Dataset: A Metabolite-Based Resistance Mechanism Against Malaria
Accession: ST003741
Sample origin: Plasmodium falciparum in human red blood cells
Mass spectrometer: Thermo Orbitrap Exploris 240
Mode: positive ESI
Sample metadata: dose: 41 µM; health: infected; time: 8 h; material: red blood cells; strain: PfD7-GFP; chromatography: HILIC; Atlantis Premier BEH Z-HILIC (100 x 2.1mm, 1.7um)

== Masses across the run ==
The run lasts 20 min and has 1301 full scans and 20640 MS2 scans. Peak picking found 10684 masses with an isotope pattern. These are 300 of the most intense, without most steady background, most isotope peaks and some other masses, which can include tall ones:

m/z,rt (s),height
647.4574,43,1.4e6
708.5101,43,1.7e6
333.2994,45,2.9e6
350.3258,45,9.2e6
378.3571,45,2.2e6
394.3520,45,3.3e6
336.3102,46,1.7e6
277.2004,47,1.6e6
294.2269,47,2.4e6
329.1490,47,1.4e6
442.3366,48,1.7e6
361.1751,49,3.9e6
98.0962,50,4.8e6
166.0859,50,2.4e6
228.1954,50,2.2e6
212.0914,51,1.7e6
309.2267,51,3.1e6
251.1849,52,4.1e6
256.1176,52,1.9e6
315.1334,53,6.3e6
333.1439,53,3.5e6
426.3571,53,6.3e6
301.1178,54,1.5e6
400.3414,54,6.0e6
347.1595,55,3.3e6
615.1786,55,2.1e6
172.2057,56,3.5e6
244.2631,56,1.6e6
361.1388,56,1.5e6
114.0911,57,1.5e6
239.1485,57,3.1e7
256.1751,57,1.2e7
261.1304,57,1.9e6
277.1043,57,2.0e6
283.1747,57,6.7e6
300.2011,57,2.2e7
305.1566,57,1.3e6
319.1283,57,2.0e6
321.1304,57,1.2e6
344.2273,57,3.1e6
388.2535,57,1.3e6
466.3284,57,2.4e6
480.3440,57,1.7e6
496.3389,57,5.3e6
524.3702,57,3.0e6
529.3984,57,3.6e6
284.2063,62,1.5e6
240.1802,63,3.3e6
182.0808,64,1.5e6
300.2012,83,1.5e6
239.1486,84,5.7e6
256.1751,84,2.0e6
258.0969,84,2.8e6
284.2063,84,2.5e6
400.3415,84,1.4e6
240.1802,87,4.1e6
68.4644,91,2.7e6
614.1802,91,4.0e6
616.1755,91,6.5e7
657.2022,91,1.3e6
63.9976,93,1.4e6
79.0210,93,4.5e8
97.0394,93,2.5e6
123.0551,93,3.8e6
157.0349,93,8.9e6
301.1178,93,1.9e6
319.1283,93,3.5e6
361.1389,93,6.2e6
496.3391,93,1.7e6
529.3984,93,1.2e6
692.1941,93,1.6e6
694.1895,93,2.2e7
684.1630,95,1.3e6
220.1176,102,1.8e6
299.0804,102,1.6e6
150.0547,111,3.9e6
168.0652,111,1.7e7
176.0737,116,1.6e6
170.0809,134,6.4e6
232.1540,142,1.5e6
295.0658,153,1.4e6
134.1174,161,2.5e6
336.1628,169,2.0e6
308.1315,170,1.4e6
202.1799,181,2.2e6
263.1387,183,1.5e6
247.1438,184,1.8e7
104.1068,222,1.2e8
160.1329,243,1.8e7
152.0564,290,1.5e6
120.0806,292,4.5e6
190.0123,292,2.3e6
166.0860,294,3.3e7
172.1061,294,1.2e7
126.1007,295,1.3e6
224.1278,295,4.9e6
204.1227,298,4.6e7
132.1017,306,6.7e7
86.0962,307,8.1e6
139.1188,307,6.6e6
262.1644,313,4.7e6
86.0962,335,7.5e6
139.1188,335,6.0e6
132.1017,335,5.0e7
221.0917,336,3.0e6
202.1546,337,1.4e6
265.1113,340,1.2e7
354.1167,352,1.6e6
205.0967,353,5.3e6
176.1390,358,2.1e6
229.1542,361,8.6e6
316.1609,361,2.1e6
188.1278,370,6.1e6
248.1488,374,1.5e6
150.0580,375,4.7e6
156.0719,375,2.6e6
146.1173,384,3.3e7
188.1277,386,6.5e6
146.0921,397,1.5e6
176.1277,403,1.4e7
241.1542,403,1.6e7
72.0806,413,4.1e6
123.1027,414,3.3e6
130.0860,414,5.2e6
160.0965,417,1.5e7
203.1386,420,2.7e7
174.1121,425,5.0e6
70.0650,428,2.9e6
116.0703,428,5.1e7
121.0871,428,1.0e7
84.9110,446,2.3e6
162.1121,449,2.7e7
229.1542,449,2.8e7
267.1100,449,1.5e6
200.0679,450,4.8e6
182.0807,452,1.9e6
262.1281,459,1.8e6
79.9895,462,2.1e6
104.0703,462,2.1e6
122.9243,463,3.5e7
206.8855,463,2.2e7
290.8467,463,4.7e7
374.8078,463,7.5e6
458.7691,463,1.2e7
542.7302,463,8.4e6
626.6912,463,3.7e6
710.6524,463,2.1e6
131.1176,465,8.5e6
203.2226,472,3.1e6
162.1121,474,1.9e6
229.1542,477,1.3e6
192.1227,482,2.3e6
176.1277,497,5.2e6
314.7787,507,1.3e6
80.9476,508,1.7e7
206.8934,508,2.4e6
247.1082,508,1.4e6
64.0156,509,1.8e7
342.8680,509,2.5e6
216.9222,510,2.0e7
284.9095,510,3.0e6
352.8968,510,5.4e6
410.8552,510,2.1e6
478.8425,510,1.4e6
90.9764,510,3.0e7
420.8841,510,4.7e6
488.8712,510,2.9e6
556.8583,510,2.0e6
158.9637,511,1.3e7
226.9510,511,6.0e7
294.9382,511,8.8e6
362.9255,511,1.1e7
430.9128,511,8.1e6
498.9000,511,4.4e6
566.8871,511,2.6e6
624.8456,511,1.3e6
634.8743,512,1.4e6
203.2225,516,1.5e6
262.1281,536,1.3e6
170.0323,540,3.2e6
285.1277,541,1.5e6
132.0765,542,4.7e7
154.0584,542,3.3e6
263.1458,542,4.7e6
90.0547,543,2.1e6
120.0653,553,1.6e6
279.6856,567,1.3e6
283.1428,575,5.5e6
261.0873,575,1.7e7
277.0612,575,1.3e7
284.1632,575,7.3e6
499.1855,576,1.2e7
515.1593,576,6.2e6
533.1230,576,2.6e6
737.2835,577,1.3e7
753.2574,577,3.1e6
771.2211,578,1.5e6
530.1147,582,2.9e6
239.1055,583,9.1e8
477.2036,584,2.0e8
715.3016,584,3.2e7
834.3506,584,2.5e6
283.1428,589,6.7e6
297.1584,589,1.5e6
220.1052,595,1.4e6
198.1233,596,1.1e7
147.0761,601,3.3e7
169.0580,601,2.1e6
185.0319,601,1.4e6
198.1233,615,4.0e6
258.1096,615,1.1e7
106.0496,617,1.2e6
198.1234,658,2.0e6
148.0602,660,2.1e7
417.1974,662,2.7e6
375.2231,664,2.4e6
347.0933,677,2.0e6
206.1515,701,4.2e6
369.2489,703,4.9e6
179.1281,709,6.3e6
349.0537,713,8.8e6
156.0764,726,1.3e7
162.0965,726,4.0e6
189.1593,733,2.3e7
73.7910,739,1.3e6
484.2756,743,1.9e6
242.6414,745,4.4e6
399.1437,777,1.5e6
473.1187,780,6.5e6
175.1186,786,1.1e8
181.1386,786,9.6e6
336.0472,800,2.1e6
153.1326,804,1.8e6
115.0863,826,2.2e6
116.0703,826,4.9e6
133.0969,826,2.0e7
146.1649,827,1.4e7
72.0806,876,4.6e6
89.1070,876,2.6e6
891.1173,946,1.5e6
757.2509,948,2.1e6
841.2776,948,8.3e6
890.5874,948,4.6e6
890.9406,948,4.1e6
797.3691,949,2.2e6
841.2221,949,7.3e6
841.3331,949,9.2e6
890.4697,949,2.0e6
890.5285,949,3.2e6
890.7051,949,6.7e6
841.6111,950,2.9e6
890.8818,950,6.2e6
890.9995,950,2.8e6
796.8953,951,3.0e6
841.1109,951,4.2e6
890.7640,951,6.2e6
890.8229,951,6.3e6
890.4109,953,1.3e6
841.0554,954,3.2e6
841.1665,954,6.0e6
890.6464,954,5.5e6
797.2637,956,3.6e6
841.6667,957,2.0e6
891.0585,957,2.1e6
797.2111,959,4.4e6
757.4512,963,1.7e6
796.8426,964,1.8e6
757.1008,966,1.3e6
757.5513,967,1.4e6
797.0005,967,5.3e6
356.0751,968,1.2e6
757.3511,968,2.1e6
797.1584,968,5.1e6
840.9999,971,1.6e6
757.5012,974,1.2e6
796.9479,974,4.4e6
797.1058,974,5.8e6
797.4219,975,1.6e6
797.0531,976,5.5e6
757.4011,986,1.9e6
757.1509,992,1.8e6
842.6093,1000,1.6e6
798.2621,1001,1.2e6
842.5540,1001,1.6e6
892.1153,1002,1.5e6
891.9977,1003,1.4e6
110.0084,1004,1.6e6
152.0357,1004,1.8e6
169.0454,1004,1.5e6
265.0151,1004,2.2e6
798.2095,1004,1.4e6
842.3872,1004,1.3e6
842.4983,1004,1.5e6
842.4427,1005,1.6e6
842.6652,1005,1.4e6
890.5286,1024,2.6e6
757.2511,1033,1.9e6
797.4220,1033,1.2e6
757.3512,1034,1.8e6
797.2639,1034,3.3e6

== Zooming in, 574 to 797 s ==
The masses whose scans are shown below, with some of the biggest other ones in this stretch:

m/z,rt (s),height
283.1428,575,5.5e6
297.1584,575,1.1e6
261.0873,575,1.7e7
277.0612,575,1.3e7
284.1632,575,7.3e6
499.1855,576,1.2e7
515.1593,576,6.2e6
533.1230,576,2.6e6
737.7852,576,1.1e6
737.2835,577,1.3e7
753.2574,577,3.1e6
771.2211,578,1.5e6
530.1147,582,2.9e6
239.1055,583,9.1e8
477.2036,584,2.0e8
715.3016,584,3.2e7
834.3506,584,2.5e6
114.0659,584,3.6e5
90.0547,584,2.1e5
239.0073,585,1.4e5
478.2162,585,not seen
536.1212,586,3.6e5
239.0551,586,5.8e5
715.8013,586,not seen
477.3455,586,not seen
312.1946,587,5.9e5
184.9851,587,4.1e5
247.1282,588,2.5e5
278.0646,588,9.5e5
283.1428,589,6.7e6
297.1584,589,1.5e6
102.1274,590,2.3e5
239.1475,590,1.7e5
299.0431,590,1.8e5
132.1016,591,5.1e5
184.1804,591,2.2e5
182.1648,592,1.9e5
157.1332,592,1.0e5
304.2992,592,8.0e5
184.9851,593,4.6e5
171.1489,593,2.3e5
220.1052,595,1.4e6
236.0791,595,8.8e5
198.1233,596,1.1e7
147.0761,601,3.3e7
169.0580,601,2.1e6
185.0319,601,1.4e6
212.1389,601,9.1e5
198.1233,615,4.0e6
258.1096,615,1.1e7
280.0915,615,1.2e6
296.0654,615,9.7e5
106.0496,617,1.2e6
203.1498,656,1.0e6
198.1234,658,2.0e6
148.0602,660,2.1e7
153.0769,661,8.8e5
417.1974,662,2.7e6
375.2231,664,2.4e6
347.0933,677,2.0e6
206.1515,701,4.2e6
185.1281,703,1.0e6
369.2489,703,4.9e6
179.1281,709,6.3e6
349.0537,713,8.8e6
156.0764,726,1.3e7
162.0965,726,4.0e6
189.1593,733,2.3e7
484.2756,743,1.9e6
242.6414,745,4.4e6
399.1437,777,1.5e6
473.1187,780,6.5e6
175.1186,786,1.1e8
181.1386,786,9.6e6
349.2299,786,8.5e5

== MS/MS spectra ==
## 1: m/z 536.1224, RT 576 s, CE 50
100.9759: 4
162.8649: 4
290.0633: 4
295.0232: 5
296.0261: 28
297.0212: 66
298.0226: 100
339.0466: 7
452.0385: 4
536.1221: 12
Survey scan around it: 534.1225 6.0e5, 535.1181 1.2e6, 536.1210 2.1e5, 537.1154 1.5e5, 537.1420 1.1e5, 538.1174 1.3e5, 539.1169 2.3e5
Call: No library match. Formula: undetermined.

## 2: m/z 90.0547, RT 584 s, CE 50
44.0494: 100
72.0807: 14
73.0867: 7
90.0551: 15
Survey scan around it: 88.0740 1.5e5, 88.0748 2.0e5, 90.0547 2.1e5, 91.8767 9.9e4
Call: Ion C3H8NO2+, likely [M+H]+ of C3H7NO2; structure open. (p = 1.00). Likely class: Carboxylic acids and derivatives.
Peak formulas, by exact mass:
  44.0494 C2H6N+ (loss of CH2O2)
  90.0551 C3H8NO2+ (precursor)
Structure candidates for C3H7NO2 [M+H]+, most likely first:
  Alanine, CC(N)C(=O)O: 33%
  Sarcosine, CNCC(=O)O: 6%
  none of these: 61%

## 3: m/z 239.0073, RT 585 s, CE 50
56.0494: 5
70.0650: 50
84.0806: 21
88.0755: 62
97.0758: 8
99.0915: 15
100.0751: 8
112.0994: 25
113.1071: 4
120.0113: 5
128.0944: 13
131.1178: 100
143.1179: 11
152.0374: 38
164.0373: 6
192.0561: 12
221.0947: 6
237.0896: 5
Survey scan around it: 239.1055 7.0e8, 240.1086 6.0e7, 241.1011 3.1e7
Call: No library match. Formula: undetermined. The spectrum may be mixed.

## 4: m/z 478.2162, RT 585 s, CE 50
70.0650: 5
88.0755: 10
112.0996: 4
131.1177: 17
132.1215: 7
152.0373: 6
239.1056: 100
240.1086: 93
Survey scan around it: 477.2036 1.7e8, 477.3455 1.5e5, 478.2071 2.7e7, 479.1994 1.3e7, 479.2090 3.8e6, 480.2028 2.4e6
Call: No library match. Formula: undetermined. Fragments with one fitting formula: 131.1177 C6H15N2O+, 88.0755 C4H10NO+, 70.0650 C4H8N+.

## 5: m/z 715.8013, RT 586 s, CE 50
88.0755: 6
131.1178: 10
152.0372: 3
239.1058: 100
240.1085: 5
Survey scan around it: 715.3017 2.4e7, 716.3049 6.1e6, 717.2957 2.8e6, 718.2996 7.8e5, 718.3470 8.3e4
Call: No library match. Formula: undetermined. Fragments with one fitting formula: 131.1178 C6H15N2O+, 88.0755 C4H10NO+.

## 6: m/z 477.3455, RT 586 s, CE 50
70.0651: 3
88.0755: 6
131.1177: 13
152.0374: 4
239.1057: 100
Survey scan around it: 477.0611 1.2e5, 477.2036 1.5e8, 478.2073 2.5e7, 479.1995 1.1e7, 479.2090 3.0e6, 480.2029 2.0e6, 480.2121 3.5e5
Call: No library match. Formula candidates: C31H45N2O2+ 0.12. Fragments with one fitting formula: 131.1177 C6H15N2O+, 88.0755 C4H10NO+.

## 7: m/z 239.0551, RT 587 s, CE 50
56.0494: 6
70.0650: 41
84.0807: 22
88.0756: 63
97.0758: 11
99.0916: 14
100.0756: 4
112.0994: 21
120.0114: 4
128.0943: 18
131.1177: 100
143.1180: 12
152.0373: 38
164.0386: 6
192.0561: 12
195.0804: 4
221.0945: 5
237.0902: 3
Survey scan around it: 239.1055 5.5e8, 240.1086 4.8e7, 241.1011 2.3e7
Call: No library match. Formula: undetermined. Fragments with one fitting formula: 88.0756 C4H10NO+, 56.0494 C3H6N+. The spectrum may be mixed.

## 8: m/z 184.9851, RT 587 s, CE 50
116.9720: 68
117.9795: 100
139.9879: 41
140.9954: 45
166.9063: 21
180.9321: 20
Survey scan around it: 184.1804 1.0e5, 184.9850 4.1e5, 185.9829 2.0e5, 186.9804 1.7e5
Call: Reads as inorganic or metal-containing ion. (p = 0.80)

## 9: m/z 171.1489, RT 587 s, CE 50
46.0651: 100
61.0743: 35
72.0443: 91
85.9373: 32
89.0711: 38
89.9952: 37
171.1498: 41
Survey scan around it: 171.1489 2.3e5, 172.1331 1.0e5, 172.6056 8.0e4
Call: [M+H]+ of C9H18N2O, probably 3-Cyclohexyl-1,1-dimethylurea, CN(C)C(=O)NC1CCCCC1. (p = 0.85). Likely class: Organic carbonic acids and derivatives.
Peak formulas, by exact mass:
  46.0651 C2H8N+
  72.0443 C3H6NO+ (loss of C6H13N)
  89.0711 C3H9N2O+ (loss of C6H10)
  171.1498 C9H19N2O+ (precursor)
Structure candidates for C9H18N2O [M+H]+, most likely first:
  3-Cyclohexyl-1,1-dimethylurea, CN(C)C(=O)NC1CCCCC1: 85%
  none of these: 15%

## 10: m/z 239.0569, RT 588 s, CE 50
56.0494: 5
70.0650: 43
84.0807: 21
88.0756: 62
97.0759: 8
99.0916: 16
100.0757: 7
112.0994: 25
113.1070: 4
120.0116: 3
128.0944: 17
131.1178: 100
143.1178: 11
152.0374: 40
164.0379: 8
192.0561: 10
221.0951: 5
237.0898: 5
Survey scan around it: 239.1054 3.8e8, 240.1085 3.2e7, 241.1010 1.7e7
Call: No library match. Formula: undetermined. Fragments with one fitting formula: 100.0757 C5H10NO+, 97.0759 C5H9N2+, 84.0807 C5H10N+, 70.0650 C4H8N+. The spectrum may be mixed.

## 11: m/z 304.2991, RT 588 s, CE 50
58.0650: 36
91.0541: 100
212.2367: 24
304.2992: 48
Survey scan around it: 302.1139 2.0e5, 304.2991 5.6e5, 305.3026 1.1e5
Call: Benzododecinium, CCCCCCCCCCCC[N+](C)(C)Cc1ccccc1 or a close isomer (C21H38N, [M]+). (p = 0.97). Likely class: Benzene and substituted derivatives.
Peak formulas, by exact mass:
  58.0650 C3H8N+
  91.0541 C7H7+
  212.2367 C14H30N+ (loss of C7H8)
  304.2992 C21H38N+ (precursor)

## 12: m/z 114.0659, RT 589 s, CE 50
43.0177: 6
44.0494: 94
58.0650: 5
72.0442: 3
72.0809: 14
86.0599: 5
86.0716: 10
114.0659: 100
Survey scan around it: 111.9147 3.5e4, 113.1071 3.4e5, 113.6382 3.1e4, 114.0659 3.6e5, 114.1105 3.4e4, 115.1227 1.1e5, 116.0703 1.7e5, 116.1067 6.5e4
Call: [M+H]+ of C4H7N3O, probably Creatinine, CN1CC(=O)NC1=N. (p = 0.87). Likely class: Carboxylic acids and derivatives.
Peak formulas, by exact mass:
  43.0177 C2H3O+ (loss of C2H5N3)
  44.0494 C2H6N+ (loss of C2H2N2O)
  58.0650 C3H8N+ (loss of CN2O)
  86.0716 C3H8N3+ (loss of CO)
  114.0659 C4H8N3O+ (precursor)
Structure candidates for C4H7N3O [M+H]+, most likely first:
  Creatinine, CN1CC(=O)NC1=N: 87%
  none of these: 13%

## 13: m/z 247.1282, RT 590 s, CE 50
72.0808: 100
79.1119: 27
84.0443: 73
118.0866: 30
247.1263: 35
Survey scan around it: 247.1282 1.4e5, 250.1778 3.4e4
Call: Likely Val-Glu, CC(C)C(N)C(=O)NC(CCC(=O)O)C(=O)O or a close isomer (C10H18N2O5, [M+H]+). (p = 0.82). Likely class: Carboxylic acids and derivatives.
Peak formulas, by exact mass:
  72.0808 C4H10N+
  84.0443 C4H6NO+
  118.0866 C5H12NO2+
  247.1263 C10H19N2O5+ (precursor)

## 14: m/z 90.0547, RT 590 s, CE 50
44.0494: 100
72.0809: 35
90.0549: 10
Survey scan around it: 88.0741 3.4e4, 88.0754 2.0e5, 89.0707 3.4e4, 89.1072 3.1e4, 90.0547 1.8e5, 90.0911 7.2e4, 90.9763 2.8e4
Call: Tentatively Alanine, CC(N)C(=O)O (C3H7NO2, [M+H]+). (p = 0.51). Likely class: Carboxylic acids and derivatives.
Peak formulas, by exact mass:
  44.0494 C2H6N+ (loss of CH2O2)
  90.0549 C3H8NO2+ (precursor)
Structure candidates for C3H7NO2 [M+H]+, most likely first:
  Alanine, CC(N)C(=O)O: 51%
  Sarcosine, CNCC(=O)O: 13%
  none of these: 36%

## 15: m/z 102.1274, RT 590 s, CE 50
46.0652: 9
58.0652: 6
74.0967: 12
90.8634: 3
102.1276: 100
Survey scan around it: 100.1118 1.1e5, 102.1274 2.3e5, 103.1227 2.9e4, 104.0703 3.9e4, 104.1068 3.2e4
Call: [M+H]+ of C6H15N, probably Triethylamine, CCN(CC)CC. (p = 0.71). Likely class: Organonitrogen compounds.
Peak formulas, by exact mass:
  46.0652 C2H8N+ (loss of C4H8)
  58.0652 C3H8N+ (loss of C3H8)
  74.0967 C4H12N+ (loss of C2H4)
  102.1276 C6H16N+ (precursor)
Structure candidates for C6H15N [M+H]+, most likely first:
  Triethylamine, CCN(CC)CC: 71%
  none of these: 29%

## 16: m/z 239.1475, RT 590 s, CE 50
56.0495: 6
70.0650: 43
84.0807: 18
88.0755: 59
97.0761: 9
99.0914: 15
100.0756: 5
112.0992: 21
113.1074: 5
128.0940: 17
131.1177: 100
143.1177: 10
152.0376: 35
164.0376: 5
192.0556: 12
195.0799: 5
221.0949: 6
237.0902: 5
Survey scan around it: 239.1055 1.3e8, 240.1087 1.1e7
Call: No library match. Formula: undetermined. Fragments with one fitting formula: 143.1177 C7H15N2O+, 131.1177 C6H15N2O+, 113.1074 C6H13N2+, 100.0756 C5H10NO+, 99.0914 C5H11N2+, 97.0761 C5H9N2+, 88.0755 C4H10NO+, 84.0807 C5H10N+, 70.0650 C4H8N+, 56.0495 C3H6N+. The spectrum may be mixed.

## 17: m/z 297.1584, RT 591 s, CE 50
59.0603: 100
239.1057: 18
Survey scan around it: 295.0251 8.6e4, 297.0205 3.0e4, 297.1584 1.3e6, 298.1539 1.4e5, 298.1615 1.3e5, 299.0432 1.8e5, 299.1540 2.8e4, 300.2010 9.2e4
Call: Best ion formula, uncertain: C18H21N2O2+. A better scan would help confirm this. (p = 0.72).
Peak formulas, by exact mass:
  59.0603 C2H7N2+
  239.1057 C16H15O2+ (loss of C2H6N2)

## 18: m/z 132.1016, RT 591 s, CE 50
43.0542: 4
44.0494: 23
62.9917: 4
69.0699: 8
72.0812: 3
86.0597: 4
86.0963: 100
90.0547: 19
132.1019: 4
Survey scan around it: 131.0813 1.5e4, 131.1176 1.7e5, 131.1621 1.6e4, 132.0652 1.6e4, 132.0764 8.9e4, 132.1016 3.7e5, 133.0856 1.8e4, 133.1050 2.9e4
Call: Likely Leucine, CC(C)CC(N)C(=O)O or a close isomer (C6H13NO2, [M+H]+). (p = 0.81). Likely class: Carboxylic acids and derivatives.
Peak formulas, by exact mass:
  44.0494 C2H6N+ (loss of C4H8O2)
  69.0699 C5H9+ (loss of CH5NO2)
  86.0597 C4H8NO+ (loss of C2H6O)
  86.0963 C5H12N+ (loss of CH2O2)
  90.0547 C3H8NO2+ (loss of C3H6)
  132.1019 C6H14NO2+ (precursor)

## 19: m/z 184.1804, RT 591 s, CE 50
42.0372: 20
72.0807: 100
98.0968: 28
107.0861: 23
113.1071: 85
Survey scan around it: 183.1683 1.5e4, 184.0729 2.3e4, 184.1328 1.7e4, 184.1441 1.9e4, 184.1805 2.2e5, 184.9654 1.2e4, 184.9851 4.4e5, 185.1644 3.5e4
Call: Ion C10H22N3+, likely [M+H]+ of C10H21N3; structure open. (p = 0.86).
Peak formulas, by exact mass:
  72.0807 C4H10N+
  98.0968 C6H12N+ (loss of C4H10N2)
  113.1071 C6H13N2+ (loss of C4H9N)
Structure candidates for C10H21N3 [M+H]+, most likely first:
  N-(2-piperazin-2-ylethyl)butan-2-imine, CCC(C)=NCCC1CNCCN1: 15%
  N'-(3,4,5,6-tetrahydro-2H-azepin-7-yl)butane-1,4-diamine, NCCCCNC1=NCCCCC1: 5%
  none of these: 80%

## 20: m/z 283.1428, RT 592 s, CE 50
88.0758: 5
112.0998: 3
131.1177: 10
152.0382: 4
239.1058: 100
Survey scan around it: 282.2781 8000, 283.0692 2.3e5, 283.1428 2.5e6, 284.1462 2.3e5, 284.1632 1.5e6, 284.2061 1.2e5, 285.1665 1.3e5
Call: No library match. Formula candidates: C17H19N2O2+ 0.43. Fragments with one fitting formula: 131.1177 C6H15N2O+, 88.0758 C4H10NO+.

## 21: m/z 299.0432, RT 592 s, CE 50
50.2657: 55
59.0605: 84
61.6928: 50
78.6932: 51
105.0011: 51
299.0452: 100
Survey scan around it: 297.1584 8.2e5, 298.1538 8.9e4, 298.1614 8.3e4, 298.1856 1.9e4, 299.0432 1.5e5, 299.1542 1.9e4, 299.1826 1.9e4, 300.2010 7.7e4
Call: Composition C8H17KN2NaO4S+; not identified further. Another ion of the same compound would help confirm this.

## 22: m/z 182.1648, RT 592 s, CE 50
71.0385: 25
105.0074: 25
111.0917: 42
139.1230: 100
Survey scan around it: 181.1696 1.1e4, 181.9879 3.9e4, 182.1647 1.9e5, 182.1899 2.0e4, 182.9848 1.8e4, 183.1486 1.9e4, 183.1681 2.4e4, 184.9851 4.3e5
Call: Ion C10H20N3+, likely [M+H]+ of C10H19N3; structure open. (p = 0.78).
Peak formulas, by exact mass:
  111.0917 C6H11N2+ (loss of C4H9N)
  139.1230 C8H15N2+ (loss of C2H5N)

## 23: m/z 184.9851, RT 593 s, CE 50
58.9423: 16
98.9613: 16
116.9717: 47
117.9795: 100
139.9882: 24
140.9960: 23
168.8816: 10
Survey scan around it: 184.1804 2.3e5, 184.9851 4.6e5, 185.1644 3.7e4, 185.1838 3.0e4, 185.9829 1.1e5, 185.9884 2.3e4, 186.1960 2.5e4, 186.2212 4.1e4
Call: Reads as inorganic or metal-containing ion. (p = 0.80)

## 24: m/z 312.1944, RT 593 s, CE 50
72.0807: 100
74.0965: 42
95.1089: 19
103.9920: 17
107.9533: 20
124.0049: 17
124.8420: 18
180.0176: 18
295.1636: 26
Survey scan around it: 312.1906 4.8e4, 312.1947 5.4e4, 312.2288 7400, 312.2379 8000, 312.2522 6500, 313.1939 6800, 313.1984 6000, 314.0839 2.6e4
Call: Best ion formula, uncertain: C20H26NO2+. A better scan would help confirm this. (p = 0.74) The spectrum may be mixed.
Peak formulas, by exact mass:
  72.0807 C4H10N+
  74.0965 C4H12N+

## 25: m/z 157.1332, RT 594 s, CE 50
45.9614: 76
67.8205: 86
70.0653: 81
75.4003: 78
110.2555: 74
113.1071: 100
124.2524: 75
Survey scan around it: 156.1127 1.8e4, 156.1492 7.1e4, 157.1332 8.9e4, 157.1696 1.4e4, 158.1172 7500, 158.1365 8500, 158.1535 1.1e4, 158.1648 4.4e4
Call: Ion C8H17N2O+, likely [M+H]+ of C8H16N2O; structure open. Some main peaks are unassigned, so the spectrum may be mixed.

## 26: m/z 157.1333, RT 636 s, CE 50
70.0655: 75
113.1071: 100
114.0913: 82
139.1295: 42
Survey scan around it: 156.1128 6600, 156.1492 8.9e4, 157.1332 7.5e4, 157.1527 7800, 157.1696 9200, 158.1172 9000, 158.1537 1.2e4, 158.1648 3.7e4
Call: Ion C8H17N2O+, likely [M+H]+ of C8H16N2O; structure open. (p = 0.91).
Peak formulas, by exact mass:
  70.0655 C4H8N+ (loss of C4H9NO)
  113.1071 C6H13N2+ (loss of C2H4O)
  114.0913 C6H12NO+ (loss of C2H5N)

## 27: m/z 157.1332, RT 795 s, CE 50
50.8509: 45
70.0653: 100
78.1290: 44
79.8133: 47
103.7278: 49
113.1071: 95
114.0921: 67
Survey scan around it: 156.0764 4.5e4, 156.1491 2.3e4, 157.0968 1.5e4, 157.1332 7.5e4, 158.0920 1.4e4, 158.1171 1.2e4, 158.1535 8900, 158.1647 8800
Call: Ion C8H17N2O+, likely [M+H]+ of C8H16N2O; structure open. (p = 0.92).
Peak formulas, by exact mass:
  70.0653 C4H8N+ (loss of C4H9NO)
  113.1071 C6H13N2+ (loss of C2H4O)
  114.0921 C6H12NO+ (loss of C2H5N)

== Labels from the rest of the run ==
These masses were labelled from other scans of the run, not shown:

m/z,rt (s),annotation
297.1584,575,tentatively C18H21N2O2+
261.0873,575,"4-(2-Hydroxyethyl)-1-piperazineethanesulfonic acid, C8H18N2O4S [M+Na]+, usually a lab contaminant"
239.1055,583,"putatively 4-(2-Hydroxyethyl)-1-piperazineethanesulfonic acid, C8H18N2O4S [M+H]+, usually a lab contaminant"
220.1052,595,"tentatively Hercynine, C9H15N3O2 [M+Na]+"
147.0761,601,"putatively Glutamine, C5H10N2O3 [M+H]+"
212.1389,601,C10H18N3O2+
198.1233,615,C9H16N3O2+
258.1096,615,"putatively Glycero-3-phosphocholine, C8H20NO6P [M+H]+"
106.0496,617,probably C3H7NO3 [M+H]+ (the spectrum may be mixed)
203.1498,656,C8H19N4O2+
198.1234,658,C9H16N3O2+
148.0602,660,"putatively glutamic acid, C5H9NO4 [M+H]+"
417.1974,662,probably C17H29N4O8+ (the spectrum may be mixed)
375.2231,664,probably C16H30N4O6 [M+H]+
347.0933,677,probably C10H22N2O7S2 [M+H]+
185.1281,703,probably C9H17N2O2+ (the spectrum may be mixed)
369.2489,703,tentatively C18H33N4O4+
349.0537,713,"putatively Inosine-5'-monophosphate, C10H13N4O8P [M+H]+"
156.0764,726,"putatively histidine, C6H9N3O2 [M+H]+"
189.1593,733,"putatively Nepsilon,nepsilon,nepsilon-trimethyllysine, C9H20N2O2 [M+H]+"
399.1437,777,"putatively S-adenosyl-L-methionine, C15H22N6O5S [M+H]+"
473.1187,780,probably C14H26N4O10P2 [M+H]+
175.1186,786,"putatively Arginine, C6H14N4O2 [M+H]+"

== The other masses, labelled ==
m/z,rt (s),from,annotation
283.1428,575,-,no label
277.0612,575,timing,"probably [M+K]+ of the molecule that gives 261.0873 (C8H18N2O4S), usually a lab contaminant"
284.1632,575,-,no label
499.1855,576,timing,"probably [2M+Na]+ of the molecule that gives 261.0873 (C8H18N2O4S), usually a lab contaminant"
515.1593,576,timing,"probably [2M+K]+ of the molecule that gives 261.0873 (C8H18N2O4S), usually a lab contaminant"
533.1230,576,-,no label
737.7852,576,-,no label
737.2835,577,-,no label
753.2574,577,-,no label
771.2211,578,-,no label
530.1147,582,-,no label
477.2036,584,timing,"probably [2M+H]+ of the molecule that gives 239.1055 (C8H18N2O4S), usually a lab contaminant"
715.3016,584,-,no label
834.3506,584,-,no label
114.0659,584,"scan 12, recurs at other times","likely Creatinine, C4H7N3O [M+H]+ (perhaps background, or a peak's tail)"
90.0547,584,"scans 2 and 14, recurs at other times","tentatively Alanine, C3H7NO2 [M+H]+ (perhaps background, or a peak's tail)"
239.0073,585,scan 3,no label
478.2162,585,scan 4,no label
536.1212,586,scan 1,no label
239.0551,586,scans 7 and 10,no label
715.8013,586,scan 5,no label
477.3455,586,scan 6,no label
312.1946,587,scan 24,tentatively C20H26NO2+ (the spectrum may be mixed)
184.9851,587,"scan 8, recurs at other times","probably an inorganic or metal-containing ion (perhaps background, or a peak's tail)"
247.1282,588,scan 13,"likely Val-Glu or an isomer, C10H18N2O5 [M+H]+"
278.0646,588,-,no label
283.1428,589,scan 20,no label
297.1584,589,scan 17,tentatively C18H21N2O2+
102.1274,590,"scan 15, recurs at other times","likely Triethylamine, C6H15N [M+H]+, usually a lab contaminant (perhaps background, or a peak's tail)"
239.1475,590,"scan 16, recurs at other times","no label (perhaps background, or a peak's tail)"
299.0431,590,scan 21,probably C8H17KN2NaO4S+
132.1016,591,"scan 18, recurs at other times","likely Leucine or an isomer, C6H13NO2 [M+H]+ (perhaps background, or a peak's tail)"
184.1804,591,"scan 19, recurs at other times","probably C10H21N3 [M+H]+ (perhaps background, or a peak's tail)"
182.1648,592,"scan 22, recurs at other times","probably C10H19N3 [M+H]+ (perhaps background, or a peak's tail)"
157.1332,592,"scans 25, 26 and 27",probably C8H16N2O [M+H]+ (the spectrum may be mixed)
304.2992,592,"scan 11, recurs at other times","Benzododecinium or an isomer, C21H38N [M]+, usually a lab contaminant (perhaps background, or a peak's tail)"
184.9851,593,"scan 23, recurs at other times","probably an inorganic or metal-containing ion (perhaps background, or a peak's tail)"
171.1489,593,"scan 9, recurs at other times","likely 3-Cyclohexyl-1,1-dimethylurea, C9H18N2O [M+H]+ (perhaps background, or a peak's tail)"
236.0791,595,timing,probably [M+K]+ of the molecule that gives 220.1052 (tentatively Hercynine)
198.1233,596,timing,probably [M+H]+ of the molecule that gives 220.1052 (tentatively Hercynine)
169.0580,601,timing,probably [M+Na]+ of the molecule that gives 147.0761 (putatively Glutamine)
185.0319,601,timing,probably [M+K]+ of the molecule that gives 147.0761 (putatively Glutamine)
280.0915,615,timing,probably [M+Na]+ of the molecule that gives 258.1096 (putatively Glycero-3-phosphocholine)
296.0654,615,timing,probably [M+K]+ of the molecule that gives 258.1096 (putatively Glycero-3-phosphocholine)
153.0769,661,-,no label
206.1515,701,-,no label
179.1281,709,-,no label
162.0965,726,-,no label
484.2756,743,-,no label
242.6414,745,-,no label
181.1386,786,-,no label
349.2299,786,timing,probably [2M+H]+ of the molecule that gives 175.1186 (putatively Arginine)

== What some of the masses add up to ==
- At 575 s, 4 masses probably come from one molecule, 4-(2-Hydroxyethyl)-1-piperazineethanesulfonic acid (C8H18N2O4S), usually a lab contaminant: 261.0873 [M+Na]+, 277.0612 [M+K]+, 499.1855 [2M+Na]+ and 515.1593 [2M+K]+.
- At 583 s, 2 masses probably come from one molecule, putatively 4-(2-Hydroxyethyl)-1-piperazineethanesulfonic acid (C8H18N2O4S), usually a lab contaminant: 239.1055 [M+H]+ and 477.2036 [2M+H]+.
- At 595 s, 3 masses probably come from one molecule, tentatively Hercynine (C9H15N3O2): 220.1052 [M+Na]+, 198.1233 [M+H]+ and 236.0791 [M+K]+.
- At 601 s, 3 masses probably come from one molecule, putatively Glutamine (C5H10N2O3): 147.0761 [M+H]+, 169.0580 [M+Na]+ and 185.0319 [M+K]+.
- At 615 s, 3 masses probably come from one molecule, putatively Glycero-3-phosphocholine (C8H20NO6P): 258.1096 [M+H]+, 280.0915 [M+Na]+ and 296.0654 [M+K]+.
- At 786 s, 2 masses probably come from one molecule, putatively Arginine (C6H14N4O2): 175.1186 [M+H]+ and 349.2299 [2M+H]+.